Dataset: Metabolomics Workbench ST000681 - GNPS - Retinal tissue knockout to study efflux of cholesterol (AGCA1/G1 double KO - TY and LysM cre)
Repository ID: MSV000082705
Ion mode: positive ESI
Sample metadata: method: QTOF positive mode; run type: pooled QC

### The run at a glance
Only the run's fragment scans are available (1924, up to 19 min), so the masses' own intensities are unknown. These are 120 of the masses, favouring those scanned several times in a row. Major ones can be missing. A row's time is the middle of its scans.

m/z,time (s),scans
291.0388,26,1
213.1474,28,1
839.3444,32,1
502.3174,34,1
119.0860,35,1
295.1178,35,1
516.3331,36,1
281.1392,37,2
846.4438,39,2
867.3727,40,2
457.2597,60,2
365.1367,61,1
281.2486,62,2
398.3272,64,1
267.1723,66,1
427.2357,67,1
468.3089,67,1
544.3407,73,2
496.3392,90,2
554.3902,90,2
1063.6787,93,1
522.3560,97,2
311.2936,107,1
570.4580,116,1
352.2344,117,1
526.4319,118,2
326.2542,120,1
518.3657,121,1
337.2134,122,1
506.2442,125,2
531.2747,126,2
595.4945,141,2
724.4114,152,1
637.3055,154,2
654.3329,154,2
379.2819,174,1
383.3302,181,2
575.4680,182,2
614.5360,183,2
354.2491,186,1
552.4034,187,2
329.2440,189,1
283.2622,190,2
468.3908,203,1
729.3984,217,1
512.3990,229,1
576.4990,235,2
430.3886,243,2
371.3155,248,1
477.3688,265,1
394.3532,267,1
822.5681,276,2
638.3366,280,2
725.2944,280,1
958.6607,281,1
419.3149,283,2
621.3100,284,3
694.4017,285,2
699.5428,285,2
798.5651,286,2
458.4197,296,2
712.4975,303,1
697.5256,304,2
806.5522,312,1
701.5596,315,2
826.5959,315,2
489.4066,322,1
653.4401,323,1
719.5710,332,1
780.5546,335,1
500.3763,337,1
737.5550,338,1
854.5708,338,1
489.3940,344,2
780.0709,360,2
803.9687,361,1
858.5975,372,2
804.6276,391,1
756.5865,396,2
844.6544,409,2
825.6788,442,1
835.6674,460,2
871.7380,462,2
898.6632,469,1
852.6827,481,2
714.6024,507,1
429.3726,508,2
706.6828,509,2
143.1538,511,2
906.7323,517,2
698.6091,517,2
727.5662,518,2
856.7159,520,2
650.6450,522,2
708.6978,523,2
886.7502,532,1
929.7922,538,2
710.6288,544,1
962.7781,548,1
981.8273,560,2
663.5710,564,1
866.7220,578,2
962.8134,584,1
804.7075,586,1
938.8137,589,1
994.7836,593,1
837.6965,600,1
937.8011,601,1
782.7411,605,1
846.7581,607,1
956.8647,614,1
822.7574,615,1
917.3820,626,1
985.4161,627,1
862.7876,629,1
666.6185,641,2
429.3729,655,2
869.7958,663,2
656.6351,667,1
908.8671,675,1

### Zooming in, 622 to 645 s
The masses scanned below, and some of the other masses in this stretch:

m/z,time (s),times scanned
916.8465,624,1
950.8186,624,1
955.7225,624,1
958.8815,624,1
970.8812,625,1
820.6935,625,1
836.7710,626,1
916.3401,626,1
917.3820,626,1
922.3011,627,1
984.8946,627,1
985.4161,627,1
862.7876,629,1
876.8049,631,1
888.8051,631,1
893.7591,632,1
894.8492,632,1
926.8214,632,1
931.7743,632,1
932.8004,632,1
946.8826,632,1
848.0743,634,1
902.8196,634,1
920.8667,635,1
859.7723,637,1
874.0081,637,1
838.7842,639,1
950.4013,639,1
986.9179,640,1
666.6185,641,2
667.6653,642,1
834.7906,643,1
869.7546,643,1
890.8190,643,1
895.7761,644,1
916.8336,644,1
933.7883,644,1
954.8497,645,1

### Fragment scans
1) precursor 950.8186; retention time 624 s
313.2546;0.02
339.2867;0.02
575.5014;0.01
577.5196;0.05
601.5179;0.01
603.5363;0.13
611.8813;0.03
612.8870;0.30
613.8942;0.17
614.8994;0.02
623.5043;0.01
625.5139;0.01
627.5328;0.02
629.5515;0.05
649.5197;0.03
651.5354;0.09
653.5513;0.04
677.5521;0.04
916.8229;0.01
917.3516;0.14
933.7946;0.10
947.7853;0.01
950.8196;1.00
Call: Ion formula C61H108NO6+; adduct and structure open.

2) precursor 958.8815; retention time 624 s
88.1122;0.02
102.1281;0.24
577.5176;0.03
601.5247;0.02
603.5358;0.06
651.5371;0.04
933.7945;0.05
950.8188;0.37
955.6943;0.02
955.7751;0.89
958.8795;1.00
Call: Tentative composition C61H116NO6+. Some main peaks are unassigned, so the spectrum may be mixed.

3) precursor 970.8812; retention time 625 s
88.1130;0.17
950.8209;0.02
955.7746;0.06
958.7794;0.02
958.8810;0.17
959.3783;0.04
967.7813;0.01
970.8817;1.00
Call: Tentative composition C62H116NO6+.

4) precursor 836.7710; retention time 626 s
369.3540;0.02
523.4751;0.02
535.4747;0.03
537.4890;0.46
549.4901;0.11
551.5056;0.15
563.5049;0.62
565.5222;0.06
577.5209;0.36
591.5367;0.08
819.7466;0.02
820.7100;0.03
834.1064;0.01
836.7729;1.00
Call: triacylglycerol; TG 49:1; C52H98O6; [M+NH4]+.
Peak assignments: m/z 836.7729 C52H102NO6+ precursor; m/z 591.5367 C38H71O4+; m/z 577.5209 C37H69O4+; m/z 565.5222 C36H69O4+; m/z 563.5049 C36H67O4+; m/z 551.5056 C35H67O4+; m/z 549.4901 C35H65O4+; m/z 537.4890 C34H65O4+; m/z 535.4747 C34H63O4+

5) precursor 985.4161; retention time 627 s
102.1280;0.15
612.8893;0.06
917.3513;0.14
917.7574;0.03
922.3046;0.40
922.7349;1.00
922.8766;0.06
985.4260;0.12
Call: Neutral losses: C5H8 to 917.3513. Low-mass fragments fit 102.1280 C6H16N+. No confident formula. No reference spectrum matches.

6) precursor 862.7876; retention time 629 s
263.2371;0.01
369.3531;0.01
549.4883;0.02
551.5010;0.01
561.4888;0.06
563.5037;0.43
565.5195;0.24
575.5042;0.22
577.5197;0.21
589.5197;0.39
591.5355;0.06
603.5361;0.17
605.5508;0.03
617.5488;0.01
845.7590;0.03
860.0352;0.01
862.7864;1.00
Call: triacylglycerol; TG 51:2; C54H100O6; [M+NH4]+.
Peak assignments: m/z 862.7864 C54H104NO6+ precursor; m/z 845.7590 C54H101O6+ loss of NH3; m/z 605.5508 C39H73O4+; m/z 603.5361 C39H71O4+; m/z 591.5355 C38H71O4+; m/z 589.5197 C38H69O4+; m/z 577.5197 C37H69O4+; m/z 575.5042 C37H67O4+; m/z 565.5195 C36H69O4+; m/z 563.5037 C36H67O4+; m/z 561.4888 C36H65O4+; m/z 549.4883 C35H65O4+

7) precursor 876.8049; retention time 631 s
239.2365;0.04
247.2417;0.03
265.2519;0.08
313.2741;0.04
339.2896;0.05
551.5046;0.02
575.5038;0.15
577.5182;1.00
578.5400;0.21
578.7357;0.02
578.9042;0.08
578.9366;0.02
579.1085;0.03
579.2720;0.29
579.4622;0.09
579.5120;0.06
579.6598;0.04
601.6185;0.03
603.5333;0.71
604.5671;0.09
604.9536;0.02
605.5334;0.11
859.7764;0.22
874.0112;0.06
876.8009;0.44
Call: [M+NH4]+ of TG 52:2, C55H102O6 (rule-based lipid annotation). Only the total of carbons and double bonds is known.
Peak assignments: m/z 876.8009 C55H106NO6+ precursor; m/z 859.7764 C55H103O6+ loss of NH3; m/z 605.5334 C38H71NO4+•; m/z 604.5671 C39H74NO3+; m/z 603.5333 C39H71O4+; m/z 579.4622 C35H63O6+; m/z 577.5182 C37H69O4+; m/z 575.5038 C37H67O4+; m/z 339.2896 C21H39O3+; m/z 265.2519 C18H33O+; m/z 239.2365 C16H31O+

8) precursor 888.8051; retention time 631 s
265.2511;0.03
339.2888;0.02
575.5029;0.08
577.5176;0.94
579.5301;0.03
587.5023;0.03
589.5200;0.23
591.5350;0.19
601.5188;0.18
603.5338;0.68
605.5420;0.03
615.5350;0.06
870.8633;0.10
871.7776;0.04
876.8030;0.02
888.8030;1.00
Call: [M+NH4]+ of TG 53:3, C56H102O6 (rule-based lipid annotation). Only the total of carbons and double bonds is known.
Peak assignments: m/z 888.8030 C56H106NO6+ precursor; m/z 615.5350 C40H71O4+; m/z 603.5338 C39H71O4+; m/z 601.5188 C39H69O4+; m/z 591.5350 C38H71O4+; m/z 589.5200 C38H69O4+; m/z 577.5176 C37H69O4+; m/z 575.5029 C37H67O4+

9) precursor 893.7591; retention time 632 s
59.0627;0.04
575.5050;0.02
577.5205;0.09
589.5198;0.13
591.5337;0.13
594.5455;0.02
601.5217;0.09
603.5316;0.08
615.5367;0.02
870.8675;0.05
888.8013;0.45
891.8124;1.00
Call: Elutes with scan 8, and together they fit one molecule, C56H102O6, as [M+NH4]+ there and [M+Na]+ here. That would make the ion C56H102NaO6+.

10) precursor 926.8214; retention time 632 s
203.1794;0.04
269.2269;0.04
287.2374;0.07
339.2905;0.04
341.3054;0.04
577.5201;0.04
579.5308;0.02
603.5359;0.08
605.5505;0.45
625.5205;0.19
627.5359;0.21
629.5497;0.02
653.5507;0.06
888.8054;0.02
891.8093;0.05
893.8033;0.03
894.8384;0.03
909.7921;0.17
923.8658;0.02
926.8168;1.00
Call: Lipid: TG 56:5 (C59H104O6, [M+NH4]+).
Peak assignments: m/z 926.8168 C59H108NO6+ precursor; m/z 909.7921 C59H105O6+ loss of NH3; m/z 888.8054 C56H106NO6+ loss of C3H2; m/z 653.5507 C43H73O4+; m/z 627.5359 C41H71O4+; m/z 625.5205 C41H69O4+; m/z 605.5505 C39H73O4+; m/z 603.5359 C39H71O4+; m/z 579.5308 C37H71O4+; m/z 577.5201 C37H69O4+; m/z 341.3054 C21H41O3+; m/z 339.2905 C21H39O3+; m/z 287.2374 C20H31O+; m/z 269.2269 C20H29+; m/z 203.1794 C15H23+

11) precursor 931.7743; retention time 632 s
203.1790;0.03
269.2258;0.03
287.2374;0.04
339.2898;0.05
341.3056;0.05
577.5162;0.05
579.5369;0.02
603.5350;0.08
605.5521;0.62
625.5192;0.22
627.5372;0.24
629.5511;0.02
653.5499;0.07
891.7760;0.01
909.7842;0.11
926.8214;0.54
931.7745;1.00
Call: Comes out with scan 10, and together they fit one molecule, C59H104O6, as [M+NH4]+ there and [M+Na]+ here. The ion is then C59H104NaO6+.
Peak assignments: m/z 931.7745 C59H104NaO6+ precursor; m/z 627.5372 C41H71O4+; m/z 605.5521 C39H73O4+; m/z 341.3056 C21H41O3+; m/z 339.2898 C21H39O3+; m/z 287.2374 C20H31O+; m/z 269.2258 C20H29+; m/z 203.1790 C15H23+

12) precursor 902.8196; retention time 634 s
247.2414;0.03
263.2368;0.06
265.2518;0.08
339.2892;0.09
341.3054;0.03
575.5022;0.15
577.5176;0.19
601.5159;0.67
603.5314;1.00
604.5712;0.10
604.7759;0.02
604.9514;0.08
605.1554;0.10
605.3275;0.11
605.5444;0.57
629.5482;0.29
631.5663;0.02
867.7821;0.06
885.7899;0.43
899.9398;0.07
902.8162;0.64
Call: Lipid: TG 54:3 (C57H104O6, [M+NH4]+). Only the total of carbons and double bonds is known.
Peak assignments: m/z 902.8162 C57H108NO6+ precursor; m/z 885.7899 C57H105O6+ loss of NH3; m/z 867.7821 C57H103O5+ loss of H2O + NH3; m/z 629.5482 C41H73O4+; m/z 603.5314 C39H71O4+; m/z 601.5159 C39H69O4+; m/z 577.5176 C37H69O4+; m/z 575.5022 C37H67O4+; m/z 339.2892 C21H39O3+; m/z 265.2518 C18H33O+; m/z 263.2368 C18H31O+

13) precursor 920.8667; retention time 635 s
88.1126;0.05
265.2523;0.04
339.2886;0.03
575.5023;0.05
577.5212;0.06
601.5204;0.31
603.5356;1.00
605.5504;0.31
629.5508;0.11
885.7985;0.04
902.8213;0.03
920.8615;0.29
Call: Tentative composition C58H114NO6+. Some main peaks are unassigned, so the spectrum may be mixed.

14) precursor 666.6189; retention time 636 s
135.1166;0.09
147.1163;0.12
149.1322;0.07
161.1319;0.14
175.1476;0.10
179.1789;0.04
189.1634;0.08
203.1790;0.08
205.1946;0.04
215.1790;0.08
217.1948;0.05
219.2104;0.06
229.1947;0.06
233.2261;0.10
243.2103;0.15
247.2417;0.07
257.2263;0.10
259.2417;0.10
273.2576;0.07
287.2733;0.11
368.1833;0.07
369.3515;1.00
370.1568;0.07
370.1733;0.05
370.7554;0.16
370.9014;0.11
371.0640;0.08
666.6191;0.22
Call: CE 18:2, C45H76O2, [M+NH4]+; cholesteryl ester by its class-specific fragments. Double-bond position and branching are not determined.
Peak assignments: m/z 666.6191 C45H80NO2+ precursor; m/z 369.3515 C27H45+; m/z 287.2733 C21H35+; m/z 273.2576 C20H33+; m/z 259.2417 C19H31+; m/z 257.2263 C19H29+; m/z 247.2417 C18H31+; m/z 243.2103 C18H27+; m/z 233.2261 C17H29+; m/z 229.1947 C17H25+; m/z 219.2104 C16H27+; m/z 217.1948 C16H25+; m/z 215.1790 C16H23+; m/z 205.1946 C15H25+; m/z 203.1790 C15H23+; m/z 189.1634 C14H21+; m/z 179.1789 C13H23+; m/z 175.1476 C13H19+; m/z 161.1319 C12H17+; m/z 149.1322 C11H17+; m/z 147.1163 C11H15+; m/z 135.1166 C10H15+

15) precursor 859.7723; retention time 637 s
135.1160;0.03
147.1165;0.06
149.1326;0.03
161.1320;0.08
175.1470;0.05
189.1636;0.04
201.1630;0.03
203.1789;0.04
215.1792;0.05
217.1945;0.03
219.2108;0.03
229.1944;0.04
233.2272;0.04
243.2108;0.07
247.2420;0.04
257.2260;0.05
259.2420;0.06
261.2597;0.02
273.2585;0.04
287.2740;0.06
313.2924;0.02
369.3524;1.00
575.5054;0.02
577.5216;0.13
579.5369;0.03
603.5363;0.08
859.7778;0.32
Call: Low-mass fragments fit 161.1320 C12H17+, 147.1165 C11H15+. No confident formula. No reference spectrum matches.

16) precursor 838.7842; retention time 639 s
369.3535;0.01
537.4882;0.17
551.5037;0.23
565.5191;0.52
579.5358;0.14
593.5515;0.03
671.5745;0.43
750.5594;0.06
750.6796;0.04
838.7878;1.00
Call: [M+NH4]+ of TG 49:0, C52H100O6 (rule-based lipid annotation). Only the total of carbons and double bonds is known.
Peak assignments: m/z 838.7878 C52H104NO6+ precursor; m/z 593.5515 C38H73O4+; m/z 579.5358 C37H71O4+; m/z 565.5191 C36H69O4+; m/z 551.5037 C35H67O4+; m/z 537.4882 C34H65O4+

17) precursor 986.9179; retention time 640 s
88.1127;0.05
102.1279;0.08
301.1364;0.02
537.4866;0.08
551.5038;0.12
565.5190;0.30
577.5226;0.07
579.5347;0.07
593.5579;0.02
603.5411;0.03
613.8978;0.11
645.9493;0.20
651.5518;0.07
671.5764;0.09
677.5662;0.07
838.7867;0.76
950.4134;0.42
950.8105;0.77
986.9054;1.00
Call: Low-mass fragments fit 102.1279 C6H16N+, 88.1127 C5H14N+. No confident formula. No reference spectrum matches.

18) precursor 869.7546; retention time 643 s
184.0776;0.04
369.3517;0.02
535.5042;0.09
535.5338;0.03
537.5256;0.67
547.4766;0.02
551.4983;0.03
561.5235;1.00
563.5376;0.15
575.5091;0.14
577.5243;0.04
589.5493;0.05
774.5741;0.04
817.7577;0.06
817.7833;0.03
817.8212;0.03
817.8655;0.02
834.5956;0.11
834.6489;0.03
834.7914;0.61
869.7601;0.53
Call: Tentative composition C54H102NaO6+.
Peak assignments: m/z 869.7601 C54H102NaO6+ precursor; m/z 589.5493 C37H74NaO3+; m/z 537.5256 C35H69O3+

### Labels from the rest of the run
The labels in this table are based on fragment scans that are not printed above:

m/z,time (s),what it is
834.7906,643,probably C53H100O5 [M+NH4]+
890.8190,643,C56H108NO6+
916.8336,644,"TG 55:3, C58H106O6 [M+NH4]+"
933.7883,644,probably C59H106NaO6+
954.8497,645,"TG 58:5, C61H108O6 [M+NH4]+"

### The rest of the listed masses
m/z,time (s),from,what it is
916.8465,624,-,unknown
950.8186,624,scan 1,probably C61H108NO6+
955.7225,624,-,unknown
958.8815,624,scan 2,tentatively C61H116NO6+ (the spectrum may be mixed)
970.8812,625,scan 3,tentatively C62H116NO6+
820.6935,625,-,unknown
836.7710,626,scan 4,"TG 49:1, C52H98O6 [M+NH4]+"
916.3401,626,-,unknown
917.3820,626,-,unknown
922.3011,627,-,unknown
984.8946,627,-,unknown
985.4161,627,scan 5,unknown
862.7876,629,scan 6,"TG 51:2, C54H100O6 [M+NH4]+"
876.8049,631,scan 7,"TG 52:2, C55H102O6 [M+NH4]+"
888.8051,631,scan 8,"TG 53:3, C56H102O6 [M+NH4]+"
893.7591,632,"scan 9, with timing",probably [M+Na]+ of the molecule that gives 888.8051 (TG 53:3)
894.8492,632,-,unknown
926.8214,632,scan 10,"TG 56:5, C59H104O6 [M+NH4]+"
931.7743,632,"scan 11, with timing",probably [M+Na]+ of the molecule that gives 926.8214 (TG 56:5)
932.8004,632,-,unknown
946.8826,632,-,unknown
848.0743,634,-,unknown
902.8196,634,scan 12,"TG 54:3, C57H104O6 [M+NH4]+"
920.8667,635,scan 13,tentatively C58H114NO6+ (the spectrum may be mixed)
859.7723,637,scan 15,unknown
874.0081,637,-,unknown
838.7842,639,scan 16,"TG 49:0, C52H100O6 [M+NH4]+"
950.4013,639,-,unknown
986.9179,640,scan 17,unknown
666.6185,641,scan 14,"CE 18:2, C45H76O2 [M+NH4]+"
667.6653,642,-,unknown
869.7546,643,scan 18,tentatively C54H102NaO6+
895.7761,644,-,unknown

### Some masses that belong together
- At 631 s, 2 masses probably come from one molecule, TG 53:3 (C56H102O6): 888.8051 [M+NH4]+ and 893.7591 [M+Na]+.
- At 632 s, 2 masses probably come from one molecule, TG 56:5 (C59H104O6): 926.8214 [M+NH4]+ and 931.7743 [M+Na]+.